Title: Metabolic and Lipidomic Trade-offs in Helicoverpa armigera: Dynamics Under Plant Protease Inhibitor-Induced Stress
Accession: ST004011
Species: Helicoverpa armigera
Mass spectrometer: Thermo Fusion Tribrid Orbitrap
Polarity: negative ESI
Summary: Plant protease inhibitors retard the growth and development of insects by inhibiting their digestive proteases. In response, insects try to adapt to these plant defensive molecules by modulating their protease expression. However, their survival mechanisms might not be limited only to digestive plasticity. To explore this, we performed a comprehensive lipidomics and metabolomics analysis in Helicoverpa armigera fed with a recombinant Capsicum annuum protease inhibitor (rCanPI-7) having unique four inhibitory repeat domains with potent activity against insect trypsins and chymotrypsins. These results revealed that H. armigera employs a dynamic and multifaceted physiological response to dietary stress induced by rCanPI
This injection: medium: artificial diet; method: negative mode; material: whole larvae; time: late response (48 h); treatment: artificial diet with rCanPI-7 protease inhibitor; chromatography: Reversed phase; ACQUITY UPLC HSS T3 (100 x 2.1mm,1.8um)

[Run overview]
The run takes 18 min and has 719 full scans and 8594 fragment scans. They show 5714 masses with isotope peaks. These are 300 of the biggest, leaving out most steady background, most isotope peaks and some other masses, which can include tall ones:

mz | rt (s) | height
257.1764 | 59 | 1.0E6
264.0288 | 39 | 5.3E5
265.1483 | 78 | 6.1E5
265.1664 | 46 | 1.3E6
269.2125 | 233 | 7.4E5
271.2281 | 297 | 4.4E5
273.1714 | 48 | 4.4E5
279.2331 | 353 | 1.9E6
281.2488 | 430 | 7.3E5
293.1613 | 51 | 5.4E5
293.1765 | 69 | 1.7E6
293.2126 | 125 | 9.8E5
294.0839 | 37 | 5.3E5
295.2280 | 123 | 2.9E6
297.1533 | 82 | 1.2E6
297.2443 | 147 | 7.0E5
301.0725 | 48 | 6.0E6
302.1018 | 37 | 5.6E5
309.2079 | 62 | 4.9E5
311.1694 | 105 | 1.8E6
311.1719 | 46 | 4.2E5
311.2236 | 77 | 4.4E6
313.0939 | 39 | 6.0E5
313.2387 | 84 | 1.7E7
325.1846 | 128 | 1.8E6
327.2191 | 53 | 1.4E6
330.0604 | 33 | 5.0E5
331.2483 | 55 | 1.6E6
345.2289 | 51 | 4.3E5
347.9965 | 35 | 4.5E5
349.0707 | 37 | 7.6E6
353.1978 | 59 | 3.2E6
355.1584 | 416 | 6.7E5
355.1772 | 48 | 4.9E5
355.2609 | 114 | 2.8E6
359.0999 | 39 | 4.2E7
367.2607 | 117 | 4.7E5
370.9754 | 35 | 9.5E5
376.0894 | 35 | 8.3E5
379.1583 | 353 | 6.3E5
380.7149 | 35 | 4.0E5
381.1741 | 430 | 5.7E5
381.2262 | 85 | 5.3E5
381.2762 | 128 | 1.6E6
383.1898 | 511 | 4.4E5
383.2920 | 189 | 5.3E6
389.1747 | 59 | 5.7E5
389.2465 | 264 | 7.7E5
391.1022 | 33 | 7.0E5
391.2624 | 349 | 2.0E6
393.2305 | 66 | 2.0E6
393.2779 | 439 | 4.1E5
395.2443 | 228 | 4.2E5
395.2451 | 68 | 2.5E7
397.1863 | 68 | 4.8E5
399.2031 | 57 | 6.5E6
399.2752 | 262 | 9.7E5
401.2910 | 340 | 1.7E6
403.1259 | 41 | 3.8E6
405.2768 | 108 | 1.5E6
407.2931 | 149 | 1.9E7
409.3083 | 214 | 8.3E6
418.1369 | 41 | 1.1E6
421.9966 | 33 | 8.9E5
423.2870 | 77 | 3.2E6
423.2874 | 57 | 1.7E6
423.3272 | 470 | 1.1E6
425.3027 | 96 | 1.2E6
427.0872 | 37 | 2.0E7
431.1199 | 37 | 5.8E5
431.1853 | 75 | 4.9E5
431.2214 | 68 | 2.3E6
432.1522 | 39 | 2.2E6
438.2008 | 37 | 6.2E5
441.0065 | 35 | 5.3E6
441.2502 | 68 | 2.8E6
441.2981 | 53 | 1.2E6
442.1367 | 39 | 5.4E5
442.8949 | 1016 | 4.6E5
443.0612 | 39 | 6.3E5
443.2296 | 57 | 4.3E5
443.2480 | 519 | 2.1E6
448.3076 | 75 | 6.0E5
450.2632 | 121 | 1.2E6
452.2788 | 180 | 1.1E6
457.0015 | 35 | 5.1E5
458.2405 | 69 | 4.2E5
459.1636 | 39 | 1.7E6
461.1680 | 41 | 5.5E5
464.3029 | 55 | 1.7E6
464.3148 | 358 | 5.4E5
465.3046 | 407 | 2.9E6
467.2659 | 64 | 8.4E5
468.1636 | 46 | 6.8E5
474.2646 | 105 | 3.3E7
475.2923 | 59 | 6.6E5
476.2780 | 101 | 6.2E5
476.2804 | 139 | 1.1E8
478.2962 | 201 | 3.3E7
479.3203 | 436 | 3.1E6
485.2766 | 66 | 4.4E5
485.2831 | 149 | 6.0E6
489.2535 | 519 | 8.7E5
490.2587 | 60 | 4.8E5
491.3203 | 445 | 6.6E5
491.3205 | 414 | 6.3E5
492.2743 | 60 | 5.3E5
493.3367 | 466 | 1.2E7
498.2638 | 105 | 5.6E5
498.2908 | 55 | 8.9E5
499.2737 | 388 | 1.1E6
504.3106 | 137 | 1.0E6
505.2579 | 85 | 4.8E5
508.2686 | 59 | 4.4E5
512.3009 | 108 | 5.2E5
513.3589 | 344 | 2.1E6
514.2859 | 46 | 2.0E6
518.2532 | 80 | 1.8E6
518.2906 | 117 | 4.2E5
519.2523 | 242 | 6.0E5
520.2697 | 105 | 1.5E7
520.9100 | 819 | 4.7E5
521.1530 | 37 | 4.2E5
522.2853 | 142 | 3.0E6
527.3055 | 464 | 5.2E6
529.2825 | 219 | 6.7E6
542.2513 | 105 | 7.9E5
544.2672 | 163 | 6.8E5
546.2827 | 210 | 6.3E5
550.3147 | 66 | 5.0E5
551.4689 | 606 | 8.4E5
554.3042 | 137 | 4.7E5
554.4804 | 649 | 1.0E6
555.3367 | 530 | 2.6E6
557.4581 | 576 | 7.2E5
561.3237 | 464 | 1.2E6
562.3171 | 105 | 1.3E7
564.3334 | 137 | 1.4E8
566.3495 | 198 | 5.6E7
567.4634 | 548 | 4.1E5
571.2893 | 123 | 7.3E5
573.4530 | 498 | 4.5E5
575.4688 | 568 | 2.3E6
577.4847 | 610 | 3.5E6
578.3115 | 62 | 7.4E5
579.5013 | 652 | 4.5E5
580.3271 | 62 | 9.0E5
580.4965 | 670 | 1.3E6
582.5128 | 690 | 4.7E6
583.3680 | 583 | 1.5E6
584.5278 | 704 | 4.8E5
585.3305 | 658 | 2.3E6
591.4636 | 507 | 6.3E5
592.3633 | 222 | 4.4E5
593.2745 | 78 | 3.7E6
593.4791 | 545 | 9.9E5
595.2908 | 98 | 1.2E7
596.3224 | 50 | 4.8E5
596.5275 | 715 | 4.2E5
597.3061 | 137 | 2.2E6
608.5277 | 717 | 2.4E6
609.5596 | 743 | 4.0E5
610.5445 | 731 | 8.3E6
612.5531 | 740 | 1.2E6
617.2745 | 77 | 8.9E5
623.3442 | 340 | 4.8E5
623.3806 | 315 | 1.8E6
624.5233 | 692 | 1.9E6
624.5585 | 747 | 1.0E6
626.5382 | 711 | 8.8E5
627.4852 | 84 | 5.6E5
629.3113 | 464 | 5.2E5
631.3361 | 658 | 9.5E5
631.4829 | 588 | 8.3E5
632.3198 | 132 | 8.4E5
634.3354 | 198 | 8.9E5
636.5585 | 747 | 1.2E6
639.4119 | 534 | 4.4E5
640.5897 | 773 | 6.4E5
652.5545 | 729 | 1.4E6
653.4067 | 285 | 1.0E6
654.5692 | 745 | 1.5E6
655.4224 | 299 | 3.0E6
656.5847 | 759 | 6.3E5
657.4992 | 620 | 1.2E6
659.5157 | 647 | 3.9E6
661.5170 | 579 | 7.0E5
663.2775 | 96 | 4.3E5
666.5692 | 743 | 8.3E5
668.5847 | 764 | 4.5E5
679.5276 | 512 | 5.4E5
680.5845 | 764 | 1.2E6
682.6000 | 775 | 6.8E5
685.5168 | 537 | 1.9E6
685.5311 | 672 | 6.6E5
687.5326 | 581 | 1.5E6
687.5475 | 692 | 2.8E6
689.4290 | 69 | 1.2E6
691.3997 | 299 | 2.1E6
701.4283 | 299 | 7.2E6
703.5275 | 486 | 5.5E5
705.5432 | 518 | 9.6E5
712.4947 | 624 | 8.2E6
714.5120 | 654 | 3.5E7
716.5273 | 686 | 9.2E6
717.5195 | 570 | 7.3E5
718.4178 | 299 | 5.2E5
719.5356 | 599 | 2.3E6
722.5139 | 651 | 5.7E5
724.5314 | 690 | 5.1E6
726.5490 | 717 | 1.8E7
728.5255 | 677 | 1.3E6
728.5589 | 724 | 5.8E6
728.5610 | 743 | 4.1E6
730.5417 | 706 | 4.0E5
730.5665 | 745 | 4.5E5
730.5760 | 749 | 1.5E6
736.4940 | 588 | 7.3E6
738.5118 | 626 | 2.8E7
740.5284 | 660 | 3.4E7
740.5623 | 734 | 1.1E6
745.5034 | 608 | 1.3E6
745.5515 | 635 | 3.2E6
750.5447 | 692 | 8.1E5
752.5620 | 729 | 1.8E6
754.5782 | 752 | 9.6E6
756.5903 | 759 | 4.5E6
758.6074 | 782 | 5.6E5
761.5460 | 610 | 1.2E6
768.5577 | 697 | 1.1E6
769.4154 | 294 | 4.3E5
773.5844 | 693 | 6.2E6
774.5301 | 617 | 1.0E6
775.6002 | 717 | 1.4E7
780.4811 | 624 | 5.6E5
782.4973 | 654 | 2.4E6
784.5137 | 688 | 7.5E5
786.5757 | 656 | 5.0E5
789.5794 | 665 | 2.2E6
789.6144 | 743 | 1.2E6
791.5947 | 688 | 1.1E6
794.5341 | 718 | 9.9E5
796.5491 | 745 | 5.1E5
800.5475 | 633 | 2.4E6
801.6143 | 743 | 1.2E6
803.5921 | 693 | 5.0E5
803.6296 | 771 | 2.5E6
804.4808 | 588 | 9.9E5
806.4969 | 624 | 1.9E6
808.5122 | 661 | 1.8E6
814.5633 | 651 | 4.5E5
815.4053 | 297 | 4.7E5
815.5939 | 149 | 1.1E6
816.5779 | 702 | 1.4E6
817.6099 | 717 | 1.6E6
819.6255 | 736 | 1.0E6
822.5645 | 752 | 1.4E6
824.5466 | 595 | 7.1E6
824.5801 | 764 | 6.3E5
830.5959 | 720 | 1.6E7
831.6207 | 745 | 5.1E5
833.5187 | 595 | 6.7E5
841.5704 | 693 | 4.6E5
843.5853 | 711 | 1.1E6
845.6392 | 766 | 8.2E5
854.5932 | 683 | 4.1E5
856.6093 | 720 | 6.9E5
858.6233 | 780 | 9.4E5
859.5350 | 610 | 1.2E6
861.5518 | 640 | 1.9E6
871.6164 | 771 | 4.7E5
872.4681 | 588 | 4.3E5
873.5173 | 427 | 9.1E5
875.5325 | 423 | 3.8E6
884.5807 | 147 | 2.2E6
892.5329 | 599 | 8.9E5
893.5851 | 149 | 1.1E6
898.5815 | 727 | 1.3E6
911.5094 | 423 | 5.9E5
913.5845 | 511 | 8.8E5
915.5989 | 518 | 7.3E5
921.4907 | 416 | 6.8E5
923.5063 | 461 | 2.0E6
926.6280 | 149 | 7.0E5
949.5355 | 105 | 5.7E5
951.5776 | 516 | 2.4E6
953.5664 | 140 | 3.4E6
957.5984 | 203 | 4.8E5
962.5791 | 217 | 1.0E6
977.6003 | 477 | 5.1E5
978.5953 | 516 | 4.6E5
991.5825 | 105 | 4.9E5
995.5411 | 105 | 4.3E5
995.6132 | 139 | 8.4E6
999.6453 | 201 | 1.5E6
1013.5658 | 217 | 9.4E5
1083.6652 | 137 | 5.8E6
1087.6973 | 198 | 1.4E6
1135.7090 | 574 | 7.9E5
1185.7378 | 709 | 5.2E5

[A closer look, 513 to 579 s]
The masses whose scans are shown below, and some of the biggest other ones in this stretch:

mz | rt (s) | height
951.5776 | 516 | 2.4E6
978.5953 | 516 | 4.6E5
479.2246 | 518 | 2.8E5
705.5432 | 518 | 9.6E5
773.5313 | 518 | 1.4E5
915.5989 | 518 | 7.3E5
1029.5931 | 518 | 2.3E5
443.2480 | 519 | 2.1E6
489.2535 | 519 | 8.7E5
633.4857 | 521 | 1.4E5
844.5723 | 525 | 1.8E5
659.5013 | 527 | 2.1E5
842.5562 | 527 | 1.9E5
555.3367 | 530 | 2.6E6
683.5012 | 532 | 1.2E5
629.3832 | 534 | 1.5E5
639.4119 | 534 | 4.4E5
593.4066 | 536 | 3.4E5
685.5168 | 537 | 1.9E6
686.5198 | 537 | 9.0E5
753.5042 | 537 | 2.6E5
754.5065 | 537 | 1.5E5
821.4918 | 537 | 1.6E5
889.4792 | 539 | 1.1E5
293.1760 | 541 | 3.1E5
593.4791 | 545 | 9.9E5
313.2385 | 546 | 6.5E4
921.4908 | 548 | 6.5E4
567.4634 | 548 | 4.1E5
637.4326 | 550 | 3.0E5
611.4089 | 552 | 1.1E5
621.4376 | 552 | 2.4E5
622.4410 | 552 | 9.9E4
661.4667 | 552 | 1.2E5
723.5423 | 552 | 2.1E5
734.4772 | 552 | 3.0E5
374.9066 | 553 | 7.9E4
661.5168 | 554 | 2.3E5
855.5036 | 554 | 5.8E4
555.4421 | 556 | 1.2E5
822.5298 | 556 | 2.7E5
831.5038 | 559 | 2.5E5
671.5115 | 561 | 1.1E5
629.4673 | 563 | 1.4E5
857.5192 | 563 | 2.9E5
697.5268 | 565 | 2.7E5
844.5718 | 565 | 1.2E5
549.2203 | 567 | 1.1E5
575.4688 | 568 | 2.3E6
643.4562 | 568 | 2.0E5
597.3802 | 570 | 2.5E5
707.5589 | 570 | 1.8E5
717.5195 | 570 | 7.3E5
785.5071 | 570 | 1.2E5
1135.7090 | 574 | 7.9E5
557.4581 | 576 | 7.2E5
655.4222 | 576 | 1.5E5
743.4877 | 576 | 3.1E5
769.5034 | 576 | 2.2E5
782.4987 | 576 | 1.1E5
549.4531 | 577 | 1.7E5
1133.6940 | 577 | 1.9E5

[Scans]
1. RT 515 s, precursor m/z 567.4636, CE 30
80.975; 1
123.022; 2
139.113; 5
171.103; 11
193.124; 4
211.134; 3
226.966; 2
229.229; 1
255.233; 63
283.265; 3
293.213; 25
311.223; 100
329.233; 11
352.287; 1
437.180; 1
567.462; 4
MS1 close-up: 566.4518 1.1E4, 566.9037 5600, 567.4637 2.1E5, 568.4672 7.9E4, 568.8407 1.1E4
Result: The ion is C34H63O6-. Estimated probability 0.99. Class: Fatty Acyls.
Fragment ions:
  139.113 C9H15O-
  171.103 C9H15O3-
  255.233 C16H31O2-
  293.213 C18H29O3-
  311.223 C18H31O4-
  329.233 C18H33O5-
  567.462 C34H63O6- (precursor)

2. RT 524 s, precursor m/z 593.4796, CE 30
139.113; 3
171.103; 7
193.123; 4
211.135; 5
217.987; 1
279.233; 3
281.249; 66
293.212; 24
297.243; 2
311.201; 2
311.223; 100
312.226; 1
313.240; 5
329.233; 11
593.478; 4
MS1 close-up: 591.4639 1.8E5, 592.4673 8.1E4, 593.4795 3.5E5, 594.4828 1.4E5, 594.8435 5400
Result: The ion is C36H65O6-. Estimated probability 1.00. Class: Fatty Acyls.
Fragment ions:
  171.103 C9H15O3-
  211.135 C12H19O3-
  281.249 C18H33O2-
  293.212 C18H29O3-
  311.223 C18H31O4-
  313.240 C18H33O4-
  329.233 C18H33O5-
  593.478 C36H65O6- (precursor)

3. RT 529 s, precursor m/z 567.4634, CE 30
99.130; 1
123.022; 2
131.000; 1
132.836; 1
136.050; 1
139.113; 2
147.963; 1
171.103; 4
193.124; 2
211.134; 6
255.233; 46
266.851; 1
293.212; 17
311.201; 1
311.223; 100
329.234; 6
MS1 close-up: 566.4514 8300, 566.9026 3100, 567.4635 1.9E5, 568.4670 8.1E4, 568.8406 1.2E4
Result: The ion is C34H63O6-. Estimated probability 0.99. Class: Fatty Acyls.
Fragment ions:
  211.134 C12H19O3-
  255.233 C16H31O2-
  293.212 C18H29O3-
  311.223 C18H31O4-
  329.234 C18H33O5-

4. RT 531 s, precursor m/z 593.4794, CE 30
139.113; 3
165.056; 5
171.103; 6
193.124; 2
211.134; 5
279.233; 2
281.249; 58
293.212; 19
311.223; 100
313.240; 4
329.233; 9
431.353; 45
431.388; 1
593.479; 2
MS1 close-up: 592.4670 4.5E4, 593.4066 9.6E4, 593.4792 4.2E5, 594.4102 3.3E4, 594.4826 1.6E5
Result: The ion is C36H65O6-. Estimated probability 1.00. Class: Fatty Acyls.
Fragment ions:
  165.056 C9H9O3-
  171.103 C9H15O3-
  211.134 C12H19O3-
  281.249 C18H33O2-
  293.212 C18H29O3-
  311.223 C18H31O4-
  329.233 C18H33O5-
  431.353 C28H47O3- (loss of C8H18O3)
  593.479 C36H65O6- (precursor)

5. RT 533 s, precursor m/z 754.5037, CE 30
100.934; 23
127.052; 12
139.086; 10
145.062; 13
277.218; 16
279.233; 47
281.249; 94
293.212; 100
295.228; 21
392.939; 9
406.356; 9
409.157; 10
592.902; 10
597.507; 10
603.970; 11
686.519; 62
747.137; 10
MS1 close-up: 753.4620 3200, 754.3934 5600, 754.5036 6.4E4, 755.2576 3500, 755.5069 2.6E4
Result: Lipid PE 36:4;O (C41H74NO9P, [M-H]-); chains and positions are not fixed. Estimated probability 0.91.
Fragment ions:
  277.218 C18H29O2-
  279.233 C18H31O2-
  281.249 C18H33O2-
  293.212 C18H29O3-
  295.228 C18H31O3-
  406.356 C22H48NO5-
  409.157 C24H26O4P-
  597.507 C36H69O6- (loss of C5H4NO3P)

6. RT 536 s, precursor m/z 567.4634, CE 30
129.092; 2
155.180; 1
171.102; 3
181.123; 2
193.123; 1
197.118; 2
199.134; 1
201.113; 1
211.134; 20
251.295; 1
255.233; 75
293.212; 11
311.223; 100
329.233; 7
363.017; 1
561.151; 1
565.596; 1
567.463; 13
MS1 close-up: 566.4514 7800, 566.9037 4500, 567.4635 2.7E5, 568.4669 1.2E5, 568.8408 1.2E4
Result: The ion is C34H63O6-. Estimated probability 0.99. Class: Fatty Acyls.
Fragment ions:
  211.134 C12H19O3-
  255.233 C16H31O2-
  293.212 C18H29O3-
  311.223 C18H31O4-
  329.233 C18H33O5-
  567.463 C34H63O6- (precursor)

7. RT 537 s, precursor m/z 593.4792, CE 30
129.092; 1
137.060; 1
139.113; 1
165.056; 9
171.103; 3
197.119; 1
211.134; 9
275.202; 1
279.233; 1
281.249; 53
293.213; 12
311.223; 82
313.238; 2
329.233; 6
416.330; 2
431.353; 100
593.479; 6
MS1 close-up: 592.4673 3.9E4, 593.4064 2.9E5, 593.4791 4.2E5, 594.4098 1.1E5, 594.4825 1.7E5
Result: The ion is C36H65O6-. Estimated probability 1.00. Class: Fatty Acyls.
Fragment ions:
  165.056 C9H9O3-
  211.134 C12H19O3-
  281.249 C18H33O2-
  293.213 C18H29O3-
  311.223 C18H31O4-
  329.233 C18H33O5-
  431.353 C28H47O3- (loss of C8H18O3)
  593.479 C36H65O6- (precursor)

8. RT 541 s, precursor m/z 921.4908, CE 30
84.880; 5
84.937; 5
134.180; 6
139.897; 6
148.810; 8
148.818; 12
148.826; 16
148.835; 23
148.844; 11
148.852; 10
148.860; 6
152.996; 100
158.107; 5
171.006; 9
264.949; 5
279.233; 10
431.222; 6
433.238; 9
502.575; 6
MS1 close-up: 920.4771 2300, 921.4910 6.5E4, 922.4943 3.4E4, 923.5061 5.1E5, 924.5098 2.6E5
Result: Best ion formula, uncertain: C45H79O15P2-. This spectrum alone may not be enough to confirm it. Estimated probability 0.74.
Structure candidates for C45H80O15P2 [M-H]-, most likely first:
  CCC=CC=CC=CCCCCCCCCCC(=O)OCC(O)COP(=O)(O)OCC(O)COP(=O)(O)OCC(O)COC(=O)CCCCCCCCC=CC=CCCCCC (26%)
  something else (74%)
Fragment ions:
  152.996 C3H6O5P-
  171.006 C3H8O6P-
  279.233 C18H31O2-

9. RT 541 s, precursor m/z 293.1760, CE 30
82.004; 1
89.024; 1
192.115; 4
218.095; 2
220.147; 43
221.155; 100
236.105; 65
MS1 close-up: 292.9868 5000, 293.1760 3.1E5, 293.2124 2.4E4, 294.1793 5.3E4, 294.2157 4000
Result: The ion is best explained as C17H25O4-.
Fragment ions:
  220.147 C14H20O2-•
  221.155 C14H21O2- (loss of C3H4O2)
  236.105 C13H16O4-•

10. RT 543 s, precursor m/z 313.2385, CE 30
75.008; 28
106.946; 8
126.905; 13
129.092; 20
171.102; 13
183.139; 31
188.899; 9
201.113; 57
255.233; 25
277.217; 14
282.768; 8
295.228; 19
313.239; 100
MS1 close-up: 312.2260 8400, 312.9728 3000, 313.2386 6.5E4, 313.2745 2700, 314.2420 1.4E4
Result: The ion is C18H33O4-. Estimated probability 1.00. Class: Fatty Acyls.
Fragment ions:
  75.008 C2H3O3-
  129.092 C7H13O2- (loss of C11H20O2)
  171.102 C9H15O3- (loss of C9H18O)
  183.139 C11H19O2- (loss of C7H14O2)
  201.113 C10H17O4- (loss of C8H16)
  255.233 C16H31O2- (loss of C2H2O2)
  277.217 C18H29O2- (loss of 2 H2O)
  295.228 C18H31O3- (loss of H2O)
  313.239 C18H33O4- (precursor)

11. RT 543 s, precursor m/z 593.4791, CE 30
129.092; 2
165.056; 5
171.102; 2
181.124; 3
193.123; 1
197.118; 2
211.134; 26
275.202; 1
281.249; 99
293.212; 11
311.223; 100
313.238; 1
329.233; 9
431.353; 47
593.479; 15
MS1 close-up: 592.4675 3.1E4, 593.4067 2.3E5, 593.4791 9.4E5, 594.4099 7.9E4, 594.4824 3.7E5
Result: The ion is C36H65O6-. Estimated probability 1.00. Class: Fatty Acyls.
Fragment ions:
  165.056 C9H9O3-
  211.134 C12H19O3-
  281.249 C18H33O2-
  293.212 C18H29O3-
  311.223 C18H31O4-
  329.233 C18H33O5-
  431.353 C28H47O3- (loss of C8H18O3)
  593.479 C36H65O6- (precursor)

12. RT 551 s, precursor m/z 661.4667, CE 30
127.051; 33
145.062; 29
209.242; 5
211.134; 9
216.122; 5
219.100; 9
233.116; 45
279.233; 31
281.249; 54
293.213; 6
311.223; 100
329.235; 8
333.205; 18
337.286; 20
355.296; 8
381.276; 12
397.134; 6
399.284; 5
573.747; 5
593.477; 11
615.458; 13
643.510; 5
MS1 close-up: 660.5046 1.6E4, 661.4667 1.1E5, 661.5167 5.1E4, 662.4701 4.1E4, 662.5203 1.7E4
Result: The ion is C37H66NaO8-. Estimated probability 0.95. Class: Fatty Acyls. This ion alone may not settle the call.
Fragment ions:
  211.134 C12H19O3-
  219.100 C11H16NaO3-
  233.116 C12H18NaO3-
  279.233 C18H31O2-
  281.249 C18H33O2-
  293.213 C18H29O3-
  311.223 C18H31O4-
  329.235 C18H33O5-
  333.205 C18H30NaO4-
  355.296 C23H40NaO-
  381.276 C24H38NaO2-
  615.458 C36H64NaO6- (loss of CH2O2)

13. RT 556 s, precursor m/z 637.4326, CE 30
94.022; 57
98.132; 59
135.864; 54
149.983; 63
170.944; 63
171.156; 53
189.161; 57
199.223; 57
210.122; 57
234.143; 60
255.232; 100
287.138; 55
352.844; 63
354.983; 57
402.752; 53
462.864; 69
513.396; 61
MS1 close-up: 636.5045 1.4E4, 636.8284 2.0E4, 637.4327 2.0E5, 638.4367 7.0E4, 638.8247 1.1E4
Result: Best ion formula, uncertain: C36H61O9-. A better scan would help confirm this. Much of the strong signal is not assigned to this ion.

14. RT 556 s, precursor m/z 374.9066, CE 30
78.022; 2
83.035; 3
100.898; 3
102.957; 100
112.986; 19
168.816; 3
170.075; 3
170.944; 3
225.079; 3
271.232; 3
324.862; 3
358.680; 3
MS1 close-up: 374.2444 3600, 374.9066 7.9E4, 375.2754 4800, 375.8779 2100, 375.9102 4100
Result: Reads as salt cluster ion (C5H5O10ClNa5-). Estimated probability 0.97.

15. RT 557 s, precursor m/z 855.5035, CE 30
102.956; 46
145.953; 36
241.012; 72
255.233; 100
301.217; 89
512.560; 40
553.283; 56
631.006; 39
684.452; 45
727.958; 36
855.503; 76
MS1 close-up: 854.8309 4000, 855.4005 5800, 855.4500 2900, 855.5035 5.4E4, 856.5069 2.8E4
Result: [M-H]- of PI 16:0_20:5, C45H77O13P (rule-based lipid annotation).
Fragment ions:
  241.012 C6H10O8P-
  255.233 C16H31O2-
  301.217 C20H29O2-
  684.452 C41H65O6P-•
  855.503 C45H76O13P- (precursor)

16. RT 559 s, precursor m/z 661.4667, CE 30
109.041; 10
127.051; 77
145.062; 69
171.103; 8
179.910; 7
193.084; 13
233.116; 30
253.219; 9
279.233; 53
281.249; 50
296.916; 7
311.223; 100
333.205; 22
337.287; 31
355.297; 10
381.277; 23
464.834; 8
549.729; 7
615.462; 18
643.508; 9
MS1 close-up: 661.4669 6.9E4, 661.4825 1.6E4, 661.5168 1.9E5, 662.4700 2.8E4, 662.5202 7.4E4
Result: The ion is C37H66NaO8-. Estimated probability 0.97. Class: Fatty Acyls. This ion alone may not settle the call.
Fragment ions:
  171.103 C9H15O3-
  193.084 C9H14NaO3-
  233.116 C12H18NaO3-
  253.219 C16H29O2-
  279.233 C18H31O2-
  281.249 C18H33O2-
  311.223 C18H31O4-
  355.297 C23H40NaO-
  381.277 C24H38NaO2-
  615.462 C36H64NaO6- (loss of CH2O2)

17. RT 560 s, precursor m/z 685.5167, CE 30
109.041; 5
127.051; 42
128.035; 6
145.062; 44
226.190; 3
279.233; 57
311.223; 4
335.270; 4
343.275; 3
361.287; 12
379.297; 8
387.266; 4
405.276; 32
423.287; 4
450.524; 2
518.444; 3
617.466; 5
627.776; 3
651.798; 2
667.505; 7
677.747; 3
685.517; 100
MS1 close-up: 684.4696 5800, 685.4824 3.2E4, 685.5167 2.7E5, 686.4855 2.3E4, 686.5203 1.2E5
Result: The ion is C41H69N2O6-. Estimated probability 0.95. Class: Carboxylic acids and derivatives.
Fragment ions:
  109.041 C5H5N2O-
  127.051 C5H7N2O2-
  128.035 C5H6NO3-
  145.062 C5H9N2O3-
  279.233 C18H31O2-
  311.223 C18H31O4-
  335.270 C20H35N2O2-
  343.275 C22H35N2O-
  361.287 C22H37N2O2-
  379.297 C22H39N2O3-
  387.266 C23H35N2O3-
  405.276 C23H37N2O4-
  423.287 C23H39N2O5-
  518.444 C29H60NO6- (loss of C12H9N)
  667.505 C41H67N2O5- (loss of H2O)
  685.517 C41H69N2O6- (precursor)

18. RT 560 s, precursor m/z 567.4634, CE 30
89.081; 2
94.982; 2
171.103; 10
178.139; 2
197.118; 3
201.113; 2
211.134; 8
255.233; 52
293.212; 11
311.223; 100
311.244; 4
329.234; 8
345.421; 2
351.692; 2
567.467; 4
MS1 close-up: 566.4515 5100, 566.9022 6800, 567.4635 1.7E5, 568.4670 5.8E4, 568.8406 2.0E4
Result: The ion is C34H63O6-. Estimated probability 0.99. Class: Fatty Acyls.
Fragment ions:
  171.103 C9H15O3-
  211.134 C12H19O3-
  255.233 C16H31O2-
  293.212 C18H29O3-
  311.223 C18H31O4-
  329.234 C18H33O5-
  567.467 C34H63O6- (precursor)

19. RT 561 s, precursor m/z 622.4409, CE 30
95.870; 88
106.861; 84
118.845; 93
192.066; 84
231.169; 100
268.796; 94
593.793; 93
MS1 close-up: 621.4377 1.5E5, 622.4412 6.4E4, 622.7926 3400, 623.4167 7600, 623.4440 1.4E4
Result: Best ion formula, uncertain: C36H61O8-. The selected precursor is its M+1 isotope peak.

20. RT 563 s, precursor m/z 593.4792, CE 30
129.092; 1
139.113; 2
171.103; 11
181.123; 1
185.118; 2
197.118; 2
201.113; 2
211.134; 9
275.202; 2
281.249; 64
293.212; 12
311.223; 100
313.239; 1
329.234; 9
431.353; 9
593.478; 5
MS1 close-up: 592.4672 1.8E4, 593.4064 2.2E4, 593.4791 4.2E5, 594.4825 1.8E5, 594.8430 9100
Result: The ion is C36H65O6-. Estimated probability 1.00. Class: Fatty Acyls.
Fragment ions:
  171.103 C9H15O3-
  211.134 C12H19O3-
  281.249 C18H33O2-
  293.212 C18H29O3-
  311.223 C18H31O4-
  329.234 C18H33O5-
  431.353 C28H47O3- (loss of C8H18O3)
  593.478 C36H65O6- (precursor)

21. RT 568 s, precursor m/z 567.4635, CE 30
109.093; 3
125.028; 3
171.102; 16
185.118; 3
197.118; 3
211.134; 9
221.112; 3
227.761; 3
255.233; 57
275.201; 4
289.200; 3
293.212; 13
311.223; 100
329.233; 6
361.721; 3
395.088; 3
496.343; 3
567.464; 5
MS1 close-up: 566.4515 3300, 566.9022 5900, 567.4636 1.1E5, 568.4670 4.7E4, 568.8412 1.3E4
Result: The ion is C34H63O6-. Estimated probability 0.99. Class: Fatty Acyls.
Fragment ions:
  171.102 C9H15O3-
  211.134 C12H19O3-
  255.233 C16H31O2-
  293.212 C18H29O3-
  311.223 C18H31O4-
  329.233 C18H33O5-
  567.464 C34H63O6- (precursor)

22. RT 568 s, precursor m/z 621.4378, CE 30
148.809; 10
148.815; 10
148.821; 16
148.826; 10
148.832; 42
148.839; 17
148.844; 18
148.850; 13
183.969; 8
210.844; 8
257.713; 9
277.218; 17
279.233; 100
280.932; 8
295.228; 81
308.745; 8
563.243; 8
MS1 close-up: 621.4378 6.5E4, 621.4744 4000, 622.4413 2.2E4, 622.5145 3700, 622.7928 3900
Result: The ion is C36H61O8-. Estimated probability 0.92.
Structure candidates for C35H60O6 [M+HCOO]-, most likely first:
  Daucosterol, CCC(CCC(C)C1CCC2C3CC=C4CC(OC5OC(CO)C(O)C(O)C5O)CCC4(C)C3CCC12C)C(C)C (39%)
  something else (61%)
Fragment ions:
  277.218 C18H29O2-
  279.233 C18H31O2-
  295.228 C18H31O3-

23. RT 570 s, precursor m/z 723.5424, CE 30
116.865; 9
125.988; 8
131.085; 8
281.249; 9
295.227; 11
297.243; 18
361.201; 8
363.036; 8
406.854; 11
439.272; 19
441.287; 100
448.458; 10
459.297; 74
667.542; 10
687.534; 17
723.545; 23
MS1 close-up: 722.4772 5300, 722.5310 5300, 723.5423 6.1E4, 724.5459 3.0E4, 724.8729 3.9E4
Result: C42H75O9-; most likely C42H76O9 as [M-H]-. No structure assigned. Estimated probability 0.81.
Structure candidates for C42H76O9 [M-H]-, most likely first:
  CCCCCCCCC=CCCCCCCCC(=O)OCC1OC(OCCCCCCCCC=CCCCCCCCC(=O)O)C(O)C(O)C1O (in silico) (7%)
  CCCCCCCCC=CCCCCCCCC(=O)OCC1OC(OC(C)CCCCCCC=CCCCCCCCC(=O)O)C(O)C(O)C1O (in silico) (4%)
  something else (89%)
Fragment ions:
  281.249 C18H33O2-
  295.227 C18H31O3-
  297.243 C18H33O3-
  361.201 C21H29O5-
  439.272 C24H39O7-
  441.287 C24H41O7-
  459.297 C24H43O8-
  723.545 C42H75O9- (precursor)

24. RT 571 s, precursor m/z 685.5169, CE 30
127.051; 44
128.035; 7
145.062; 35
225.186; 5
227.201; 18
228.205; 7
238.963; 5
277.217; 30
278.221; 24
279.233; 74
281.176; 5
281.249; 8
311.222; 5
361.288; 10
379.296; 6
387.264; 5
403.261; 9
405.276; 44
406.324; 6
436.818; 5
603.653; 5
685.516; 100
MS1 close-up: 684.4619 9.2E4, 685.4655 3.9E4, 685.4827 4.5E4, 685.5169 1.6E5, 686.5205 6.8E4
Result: The ion is C41H69N2O6-. Estimated probability 0.94. Class: Carboxylic acids and derivatives.
Fragment ions:
  127.051 C5H7N2O2-
  128.035 C5H6NO3-
  145.062 C5H9N2O3-
  225.186 C14H25O2-
  227.201 C14H27O2-
  277.217 C18H29O2-
  279.233 C18H31O2-
  281.176 C16H25O4-
  281.249 C18H33O2-
  311.222 C18H31O4-
  361.288 C22H37N2O2-
  379.296 C22H39N2O3-
  387.264 C23H35N2O3-
  403.261 C23H35N2O4-
  405.276 C23H37N2O4-
  685.516 C41H69N2O6- (precursor)

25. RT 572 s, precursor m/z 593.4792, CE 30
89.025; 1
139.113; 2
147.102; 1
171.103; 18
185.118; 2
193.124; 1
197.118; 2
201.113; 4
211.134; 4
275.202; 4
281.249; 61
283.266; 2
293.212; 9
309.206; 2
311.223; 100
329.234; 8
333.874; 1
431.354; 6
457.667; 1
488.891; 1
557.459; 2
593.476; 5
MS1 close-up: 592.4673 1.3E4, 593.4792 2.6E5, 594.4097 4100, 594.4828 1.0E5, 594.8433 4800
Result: The ion is C36H65O6-. Estimated probability 1.00. Class: Fatty Acyls.
Fragment ions:
  171.103 C9H15O3-
  211.134 C12H19O3-
  275.202 C18H27O2-
  281.249 C18H33O2-
  293.212 C18H29O3-
  311.223 C18H31O4-
  329.234 C18H33O5-
  431.354 C28H47O3- (loss of C8H18O3)
  593.476 C36H65O6- (precursor)

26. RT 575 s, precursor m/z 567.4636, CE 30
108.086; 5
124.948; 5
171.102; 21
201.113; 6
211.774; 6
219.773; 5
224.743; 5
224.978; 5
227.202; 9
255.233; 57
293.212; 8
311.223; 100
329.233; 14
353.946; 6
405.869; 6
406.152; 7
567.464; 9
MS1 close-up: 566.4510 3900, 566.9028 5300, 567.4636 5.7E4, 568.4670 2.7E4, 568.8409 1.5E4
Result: The ion is C34H63O6-. Estimated probability 0.99. Class: Fatty Acyls.
Fragment ions:
  171.102 C9H15O3-
  201.113 C10H17O4-
  227.202 C14H27O2-
  255.233 C16H31O2-
  293.212 C18H29O3-
  311.223 C18H31O4-
  329.233 C18H33O5-
  567.464 C34H63O6- (precursor)

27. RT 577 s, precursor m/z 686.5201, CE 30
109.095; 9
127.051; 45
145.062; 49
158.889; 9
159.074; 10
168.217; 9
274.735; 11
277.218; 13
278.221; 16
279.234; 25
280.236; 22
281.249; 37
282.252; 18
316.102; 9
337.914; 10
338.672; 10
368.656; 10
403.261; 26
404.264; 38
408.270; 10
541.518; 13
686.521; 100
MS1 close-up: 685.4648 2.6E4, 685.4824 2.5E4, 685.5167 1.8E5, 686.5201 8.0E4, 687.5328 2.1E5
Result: C41H69N2O6-; most likely C41H70N2O6 as [M-H]-. No structure assigned. The selected precursor is its M+1 isotope peak. Estimated probability 0.76.

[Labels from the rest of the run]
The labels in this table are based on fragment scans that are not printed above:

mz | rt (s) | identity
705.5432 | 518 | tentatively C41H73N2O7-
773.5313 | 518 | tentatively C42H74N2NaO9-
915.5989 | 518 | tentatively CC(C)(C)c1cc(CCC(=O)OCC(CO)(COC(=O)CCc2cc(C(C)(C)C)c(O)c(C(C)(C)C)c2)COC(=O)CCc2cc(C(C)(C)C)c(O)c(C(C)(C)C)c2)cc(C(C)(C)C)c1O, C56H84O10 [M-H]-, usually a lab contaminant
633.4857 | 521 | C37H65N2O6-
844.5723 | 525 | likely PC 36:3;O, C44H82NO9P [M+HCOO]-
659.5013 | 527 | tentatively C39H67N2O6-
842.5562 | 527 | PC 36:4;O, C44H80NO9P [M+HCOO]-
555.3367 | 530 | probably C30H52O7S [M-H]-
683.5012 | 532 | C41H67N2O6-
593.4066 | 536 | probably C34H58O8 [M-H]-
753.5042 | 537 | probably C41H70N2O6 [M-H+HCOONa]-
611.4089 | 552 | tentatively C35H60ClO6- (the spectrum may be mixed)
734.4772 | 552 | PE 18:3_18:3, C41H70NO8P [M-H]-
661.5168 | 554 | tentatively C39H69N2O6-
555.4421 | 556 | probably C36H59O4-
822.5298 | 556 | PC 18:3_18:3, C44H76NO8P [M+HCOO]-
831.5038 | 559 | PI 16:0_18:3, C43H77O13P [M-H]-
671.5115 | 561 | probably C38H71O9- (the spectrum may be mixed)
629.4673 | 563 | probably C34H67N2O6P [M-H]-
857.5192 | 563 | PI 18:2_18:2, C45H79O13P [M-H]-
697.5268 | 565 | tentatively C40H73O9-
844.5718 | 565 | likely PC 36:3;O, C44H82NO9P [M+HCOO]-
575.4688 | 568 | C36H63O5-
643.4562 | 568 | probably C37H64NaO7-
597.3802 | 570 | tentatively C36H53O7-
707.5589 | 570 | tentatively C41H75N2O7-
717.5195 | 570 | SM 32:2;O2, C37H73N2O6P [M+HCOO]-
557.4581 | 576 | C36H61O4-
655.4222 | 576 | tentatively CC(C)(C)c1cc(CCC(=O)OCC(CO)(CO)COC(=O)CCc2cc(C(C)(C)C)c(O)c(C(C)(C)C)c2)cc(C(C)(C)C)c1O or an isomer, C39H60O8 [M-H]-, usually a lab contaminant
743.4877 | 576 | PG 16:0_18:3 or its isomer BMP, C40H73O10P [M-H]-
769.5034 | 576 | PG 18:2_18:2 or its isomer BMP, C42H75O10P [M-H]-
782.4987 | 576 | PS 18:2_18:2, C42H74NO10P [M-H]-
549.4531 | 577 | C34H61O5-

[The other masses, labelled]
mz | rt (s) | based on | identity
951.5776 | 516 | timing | probably [M+Cl]- of the molecule that gives 915.5989 (C56H84O10), usually a lab contaminant
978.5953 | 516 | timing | probably [M+NO3]- of the molecule that gives 915.5989 (C56H84O10), usually a lab contaminant
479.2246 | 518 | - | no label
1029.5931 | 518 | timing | probably [M+CF3COO]- of the molecule that gives 915.5989 (C56H84O10), usually a lab contaminant
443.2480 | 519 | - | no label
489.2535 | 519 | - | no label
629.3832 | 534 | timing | probably [M+Cl]- of the molecule that gives 593.4066 (C34H58O8)
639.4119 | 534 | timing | probably [M+HCOO]- of the molecule that gives 593.4066 (C34H58O8)
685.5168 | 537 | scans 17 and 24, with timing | probably [M-H]- of the molecule that gives 753.5042 (C41H70N2O6)
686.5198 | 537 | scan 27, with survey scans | probably an isotope peak of 685.5168
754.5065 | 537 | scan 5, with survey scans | probably an isotope peak of 753.5042, and not the ion that its scan alone suggests
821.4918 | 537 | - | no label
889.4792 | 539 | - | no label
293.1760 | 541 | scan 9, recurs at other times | C17H25O4- (perhaps background, or a peak's tail)
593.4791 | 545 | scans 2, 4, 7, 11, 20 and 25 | C36H65O6-
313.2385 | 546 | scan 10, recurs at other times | C18H33O4- (perhaps background, or a peak's tail)
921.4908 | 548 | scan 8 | tentatively C45H79O15P2-
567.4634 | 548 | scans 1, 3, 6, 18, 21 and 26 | C34H63O6-
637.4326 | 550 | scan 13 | tentatively C36H61O9- (the spectrum may be mixed)
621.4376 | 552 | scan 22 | C36H61O8-
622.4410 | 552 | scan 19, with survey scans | probably an isotope peak of 621.4376
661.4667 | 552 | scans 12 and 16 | probably C37H66NaO8-
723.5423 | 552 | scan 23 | probably C42H76O9 [M-H]-
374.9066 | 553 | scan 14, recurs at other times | probably a salt cluster ion (perhaps background, or a peak's tail)
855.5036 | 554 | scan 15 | PI 16:0_20:5, C45H77O13P [M-H]-
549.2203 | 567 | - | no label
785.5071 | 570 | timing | probably [M+HCOO+HCOONa]- of the molecule that gives 717.5195 (SM 32:2;O2)
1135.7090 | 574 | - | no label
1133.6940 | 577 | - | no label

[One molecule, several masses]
- At 518 s, 4 masses probably come from one molecule, tentatively CC(C)(C)c1cc(CCC(=O)OCC(CO)(COC(=O)CCc2cc(C(C)(C)C)c(O)c(C(C)(C)C)c2)COC(=O)CCc2cc(C(C)(C)C)c(O)c(C(C)(C)C)c2)cc(C(C)(C)C)c1O (C56H84O10), usually a lab contaminant: 915.5989 [M-H]-, 951.5776 [M+Cl]-, 978.5953 [M+NO3]- and 1029.5931 [M+CF3COO]-.
- At 536 s, 3 masses probably come from one molecule, C34H58O8: 593.4066 [M-H]-, 639.4119 [M+HCOO]- and 629.3832 [M+Cl]-.
- At 537 s, 2 masses probably come from one molecule, C41H70N2O6: 753.5042 [M-H+HCOONa]- and 685.5168 [M-H]-.
- At 570 s, 2 masses probably come from one molecule, SM 32:2;O2 (C37H73N2O6P): 717.5195 [M+HCOO]- and 785.5071 [M+HCOO+HCOONa]-.